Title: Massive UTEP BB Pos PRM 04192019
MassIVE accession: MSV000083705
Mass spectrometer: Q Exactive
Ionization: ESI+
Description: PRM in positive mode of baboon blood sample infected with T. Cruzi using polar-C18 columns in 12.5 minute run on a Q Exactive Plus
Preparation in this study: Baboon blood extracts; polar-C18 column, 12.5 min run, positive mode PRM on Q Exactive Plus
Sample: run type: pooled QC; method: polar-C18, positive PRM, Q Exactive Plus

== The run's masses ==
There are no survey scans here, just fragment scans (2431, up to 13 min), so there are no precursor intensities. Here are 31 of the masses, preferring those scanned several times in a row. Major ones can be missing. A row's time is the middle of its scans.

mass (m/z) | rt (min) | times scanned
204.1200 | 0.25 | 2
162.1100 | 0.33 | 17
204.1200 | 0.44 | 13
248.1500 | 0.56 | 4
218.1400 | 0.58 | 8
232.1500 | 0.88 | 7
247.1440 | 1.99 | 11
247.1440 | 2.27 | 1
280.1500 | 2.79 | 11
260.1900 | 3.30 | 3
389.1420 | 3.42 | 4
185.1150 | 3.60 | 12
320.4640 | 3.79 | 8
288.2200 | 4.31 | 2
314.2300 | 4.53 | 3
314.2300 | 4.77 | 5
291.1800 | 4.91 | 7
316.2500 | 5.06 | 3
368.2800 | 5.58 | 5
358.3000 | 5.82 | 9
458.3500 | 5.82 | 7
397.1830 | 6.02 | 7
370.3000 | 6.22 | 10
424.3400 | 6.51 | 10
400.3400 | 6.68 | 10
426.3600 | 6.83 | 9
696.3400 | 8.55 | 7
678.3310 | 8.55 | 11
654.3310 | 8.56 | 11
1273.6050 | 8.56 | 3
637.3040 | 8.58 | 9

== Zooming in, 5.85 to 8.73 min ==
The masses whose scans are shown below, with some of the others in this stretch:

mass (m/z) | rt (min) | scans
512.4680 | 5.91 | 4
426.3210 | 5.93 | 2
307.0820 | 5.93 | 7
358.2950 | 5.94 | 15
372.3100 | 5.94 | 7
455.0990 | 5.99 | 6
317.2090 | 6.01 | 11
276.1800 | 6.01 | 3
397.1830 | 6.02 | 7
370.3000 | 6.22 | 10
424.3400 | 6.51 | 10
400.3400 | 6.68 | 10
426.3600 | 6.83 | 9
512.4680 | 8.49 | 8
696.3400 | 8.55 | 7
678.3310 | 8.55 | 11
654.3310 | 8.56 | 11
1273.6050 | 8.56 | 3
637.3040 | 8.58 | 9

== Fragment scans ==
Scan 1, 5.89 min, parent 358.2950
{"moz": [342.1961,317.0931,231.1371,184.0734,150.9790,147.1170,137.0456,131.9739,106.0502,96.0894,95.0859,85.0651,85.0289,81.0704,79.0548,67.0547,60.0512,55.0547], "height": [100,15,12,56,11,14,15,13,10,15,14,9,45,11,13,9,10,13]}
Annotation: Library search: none. Formula: undetermined. Small ions: 147.1170 C11H15+, 106.0502 C3H8NO3+, 95.0859 C7H11+, 85.0289 C4H5O2+, 81.0704 C6H9+, 79.0548 C6H7+, 67.0547 C5H7+, 55.0547 C4H7+.

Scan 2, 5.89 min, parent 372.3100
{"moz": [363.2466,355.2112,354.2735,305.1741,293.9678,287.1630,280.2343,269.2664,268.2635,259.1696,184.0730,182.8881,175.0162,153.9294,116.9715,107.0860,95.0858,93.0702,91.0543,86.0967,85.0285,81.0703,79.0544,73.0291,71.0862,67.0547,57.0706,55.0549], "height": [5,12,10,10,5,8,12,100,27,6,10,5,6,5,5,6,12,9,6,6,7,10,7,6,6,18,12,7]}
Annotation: The ion is C21H42NO4+. This scan alone may not settle the call.

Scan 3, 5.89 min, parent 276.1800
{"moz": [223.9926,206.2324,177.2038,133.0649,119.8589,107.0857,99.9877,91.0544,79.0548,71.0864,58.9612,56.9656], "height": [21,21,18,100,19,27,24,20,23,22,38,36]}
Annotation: Best ion formula, uncertain: C13H26NO5+. This scan alone may not settle the call.
Fragment ions: 71.0864: C5H11+; 79.0548: C6H7+; 91.0544: C7H7+; 107.0857: C8H11+; 133.0649: C9H9O+

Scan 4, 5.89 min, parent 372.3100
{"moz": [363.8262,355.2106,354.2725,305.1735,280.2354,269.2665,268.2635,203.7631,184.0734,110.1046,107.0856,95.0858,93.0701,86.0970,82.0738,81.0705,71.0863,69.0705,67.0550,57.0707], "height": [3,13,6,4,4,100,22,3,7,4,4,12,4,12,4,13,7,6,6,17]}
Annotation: Best ion formula, uncertain: C21H42NO4+. This scan alone may not settle the call.

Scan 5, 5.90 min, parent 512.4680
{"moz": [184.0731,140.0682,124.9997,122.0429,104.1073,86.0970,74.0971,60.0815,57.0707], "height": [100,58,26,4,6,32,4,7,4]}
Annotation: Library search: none. Formula: undetermined. Small ions: 104.1073 C5H14NO+, 86.0970 C5H12N+, 60.0815 C3H10N+.

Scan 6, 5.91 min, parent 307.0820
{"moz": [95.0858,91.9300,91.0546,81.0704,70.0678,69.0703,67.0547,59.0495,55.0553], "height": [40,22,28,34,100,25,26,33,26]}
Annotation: Best ion formula, uncertain: C16H11N4O3+. This spectrum alone may not be enough to confirm it.

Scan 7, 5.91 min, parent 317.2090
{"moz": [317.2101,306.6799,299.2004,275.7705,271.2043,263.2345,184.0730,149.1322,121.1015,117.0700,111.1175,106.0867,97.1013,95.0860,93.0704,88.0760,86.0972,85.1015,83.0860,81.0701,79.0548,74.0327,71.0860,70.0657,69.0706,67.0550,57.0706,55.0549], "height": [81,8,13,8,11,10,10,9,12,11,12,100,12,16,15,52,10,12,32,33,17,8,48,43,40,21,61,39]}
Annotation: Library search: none. Formula candidates: C15H29N2O5+, score 0.68. The first would be C15H28N2O5 as [M+H]+. If C15H29N2O5+: peaks explained: 271.2043 C14H27N2O3+, 149.1322 C11H17+, 121.1015 C9H13+, 117.0700 C9H9+, 111.1175 C8H15+, 106.0867 C4H12NO2+, 97.1013 C7H13+, 95.0860 C7H11+, 93.0704 C7H9+, 88.0760 C4H10NO+, 86.0972 C5H12N+, 85.1015 C6H13+, 83.0860 C6H11+, 81.0701 C6H9+, 79.0548 C6H7+, 71.0860 C5H11+, 70.0657 C4H8N+, 69.0706 C5H9+, 67.0550 C5H7+, 57.0706 C4H9+, 55.0549 C4H7+. Losses from the precursor: H2O to 299.2004, CH2O2 to 271.2043.

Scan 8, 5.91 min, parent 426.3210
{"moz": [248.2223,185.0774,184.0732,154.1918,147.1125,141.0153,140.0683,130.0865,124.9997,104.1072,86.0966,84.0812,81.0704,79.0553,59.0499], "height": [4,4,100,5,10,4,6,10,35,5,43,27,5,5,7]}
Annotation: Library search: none. Formula: undetermined. Small ions: 147.1125 C6H15N2O2+, 104.1072 C5H14NO+, 86.0966 C5H12N+, 84.0812 C5H10N+, 81.0704 C6H9+, 79.0553 C6H7+, 59.0499 C3H7O+. Often a marker: 84.0812 (lysine or pipecolate immonium); isomers are possible.

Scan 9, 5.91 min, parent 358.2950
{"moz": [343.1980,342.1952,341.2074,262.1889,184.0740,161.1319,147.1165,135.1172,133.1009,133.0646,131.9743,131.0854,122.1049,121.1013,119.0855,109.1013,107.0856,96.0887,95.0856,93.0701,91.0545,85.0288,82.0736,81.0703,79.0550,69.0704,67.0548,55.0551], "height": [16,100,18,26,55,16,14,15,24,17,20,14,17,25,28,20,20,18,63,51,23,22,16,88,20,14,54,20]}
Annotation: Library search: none. Formula: undetermined. Small ions: 135.1172 C10H15+, 121.1013 C9H13+, 109.1013 C8H13+, 107.0856 C8H11+, 95.0856 C7H11+, 93.0701 C7H9+, 91.0545 C7H7+, 85.0288 C4H5O2+, 81.0703 C6H9+, 79.0550 C6H7+, 69.0704 C5H9+, 67.0548 C5H7+, 55.0551 C4H7+. Often a marker: 91.0545 (benzyl or tropylium); isomers are possible.

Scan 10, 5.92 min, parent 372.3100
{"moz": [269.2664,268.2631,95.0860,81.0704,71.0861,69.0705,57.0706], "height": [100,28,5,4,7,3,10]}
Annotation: Best ion formula, uncertain: C21H42NO4+. This scan alone may not settle the call.

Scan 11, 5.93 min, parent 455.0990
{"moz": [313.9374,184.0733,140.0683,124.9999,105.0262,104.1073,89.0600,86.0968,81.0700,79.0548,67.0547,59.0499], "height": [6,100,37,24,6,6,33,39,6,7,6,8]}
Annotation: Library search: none. Formula: undetermined. Small ions: 104.1073 C5H14NO+, 89.0600 C4H9O2+, 86.0968 C5H12N+, 81.0700 C6H9+, 79.0548 C6H7+, 67.0547 C5H7+, 59.0499 C3H7O+. Often a marker: 89.0600 (polyethylene glycol unit); isomers are possible.

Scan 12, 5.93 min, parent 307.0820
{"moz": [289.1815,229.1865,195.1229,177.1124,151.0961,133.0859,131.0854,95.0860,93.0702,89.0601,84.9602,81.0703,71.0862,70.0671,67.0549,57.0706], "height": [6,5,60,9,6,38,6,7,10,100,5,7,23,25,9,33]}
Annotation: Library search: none. Formula: undetermined. Small ions: 95.0860 C7H11+, 93.0702 C7H9+, 89.0601 C4H9O2+, 81.0703 C6H9+, 71.0862 C5H11+, 67.0549 C5H7+, 57.0706 C4H9+. Often a marker: 89.0601 (polyethylene glycol unit); isomers are possible.

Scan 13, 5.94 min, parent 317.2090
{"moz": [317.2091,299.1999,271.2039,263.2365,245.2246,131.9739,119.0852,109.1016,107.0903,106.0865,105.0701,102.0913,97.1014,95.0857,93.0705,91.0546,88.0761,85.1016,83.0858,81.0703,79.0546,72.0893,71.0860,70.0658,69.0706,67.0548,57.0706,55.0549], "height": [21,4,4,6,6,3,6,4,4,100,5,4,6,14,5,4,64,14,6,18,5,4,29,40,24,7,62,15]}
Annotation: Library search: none. Formula candidates: C15H29N2O5+, score 0.64. The first would be C15H28N2O5 as [M+H]+. If C15H29N2O5+: fragments: 245.2246 C13H29N2O2+, 119.0852 C9H11+, 106.0865 C4H12NO2+, 105.0701 C8H9+, 97.1014 C7H13+, 95.0857 C7H11+, 93.0705 C7H9+, 91.0546 C7H7+, 88.0761 C4H10NO+, 85.1016 C6H13+, 83.0858 C6H11+, 81.0703 C6H9+, 79.0546 C6H7+, 71.0860 C5H11+, 70.0658 C4H8N+, 69.0706 C5H9+, 67.0548 C5H7+, 57.0706 C4H9+, 55.0549 C4H7+.

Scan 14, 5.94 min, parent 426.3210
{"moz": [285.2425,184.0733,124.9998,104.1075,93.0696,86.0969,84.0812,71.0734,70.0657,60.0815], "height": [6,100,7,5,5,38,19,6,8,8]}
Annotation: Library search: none. Formula: undetermined. Small ions: 86.0969 C5H12N+, 84.0812 C5H10N+, 70.0657 C4H8N+, 60.0815 C3H10N+. Often a marker: 84.0812 (lysine or pipecolate immonium); isomers are possible.

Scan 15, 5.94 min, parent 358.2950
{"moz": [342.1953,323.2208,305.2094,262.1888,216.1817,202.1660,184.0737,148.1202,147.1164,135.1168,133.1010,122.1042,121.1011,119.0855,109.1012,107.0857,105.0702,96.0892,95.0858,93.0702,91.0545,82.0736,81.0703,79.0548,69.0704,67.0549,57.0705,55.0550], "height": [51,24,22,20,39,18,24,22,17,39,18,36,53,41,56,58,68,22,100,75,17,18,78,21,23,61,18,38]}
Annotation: Best ion formula, uncertain: C20H40NO4+. Likely class: Fatty Acyls. This scan alone may not settle the call.
Fragment ions: 55.0550: C4H7+; 57.0705: C4H9+; 67.0549: C5H7+; 69.0704: C5H9+; 79.0548: C6H7+; 81.0703: C6H9+; 91.0545: C7H7+; 93.0702: C7H9+; 95.0858: C7H11+; 105.0702: C8H9+; 107.0857: C8H11+; 109.1012: C8H13+; 119.0855: C9H11+; 121.1011: C9H13+; 133.1010: C10H13+; 135.1168: C10H15+; 147.1164: C11H15+

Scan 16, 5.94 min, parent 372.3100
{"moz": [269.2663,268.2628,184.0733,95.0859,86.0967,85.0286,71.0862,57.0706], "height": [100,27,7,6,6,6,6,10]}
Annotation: Best ion formula, uncertain: C21H42NO4+. This scan alone may not settle the call.

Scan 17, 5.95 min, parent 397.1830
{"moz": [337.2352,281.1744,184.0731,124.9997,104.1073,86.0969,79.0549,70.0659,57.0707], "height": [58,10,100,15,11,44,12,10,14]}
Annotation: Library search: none. Formula: undetermined. Small ions: 104.1073 C5H14NO+, 86.0969 C5H12N+, 79.0549 C6H7+, 70.0659 C4H8N+, 57.0707 C4H9+.

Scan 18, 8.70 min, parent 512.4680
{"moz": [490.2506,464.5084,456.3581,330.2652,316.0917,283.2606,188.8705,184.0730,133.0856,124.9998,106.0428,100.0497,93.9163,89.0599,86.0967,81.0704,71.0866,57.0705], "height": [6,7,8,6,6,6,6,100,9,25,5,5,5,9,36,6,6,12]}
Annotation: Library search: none. Formula: undetermined. Small ions: 89.0599 C4H9O2+, 86.0967 C5H12N+, 81.0704 C6H9+, 71.0866 C5H11+, 57.0705 C4H9+.

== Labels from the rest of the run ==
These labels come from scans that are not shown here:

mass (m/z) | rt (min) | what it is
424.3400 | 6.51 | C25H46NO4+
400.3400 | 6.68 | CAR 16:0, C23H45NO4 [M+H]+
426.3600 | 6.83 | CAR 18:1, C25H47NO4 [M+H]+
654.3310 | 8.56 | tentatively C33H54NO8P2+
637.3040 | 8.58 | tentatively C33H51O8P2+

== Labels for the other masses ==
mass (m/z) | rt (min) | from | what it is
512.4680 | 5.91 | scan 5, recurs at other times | unknown (perhaps background, or a peak's tail)
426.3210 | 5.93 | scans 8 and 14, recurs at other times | unknown (perhaps background, or a peak's tail)
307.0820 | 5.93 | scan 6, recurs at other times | tentatively C16H11N4O3+ (perhaps background, or a peak's tail)
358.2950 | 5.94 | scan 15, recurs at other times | tentatively C20H40NO4+ (perhaps background, or a peak's tail)
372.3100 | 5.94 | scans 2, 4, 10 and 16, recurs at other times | probably C21H42NO4+ (perhaps background, or a peak's tail)
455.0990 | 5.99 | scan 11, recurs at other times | unknown (perhaps background, or a peak's tail)
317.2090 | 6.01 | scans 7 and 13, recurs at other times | unknown (perhaps background, or a peak's tail)
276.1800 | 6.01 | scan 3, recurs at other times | tentatively C13H26NO5+ (perhaps background, or a peak's tail)
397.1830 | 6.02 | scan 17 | unknown
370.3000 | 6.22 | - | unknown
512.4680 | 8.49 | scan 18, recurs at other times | unknown (perhaps background, or a peak's tail)
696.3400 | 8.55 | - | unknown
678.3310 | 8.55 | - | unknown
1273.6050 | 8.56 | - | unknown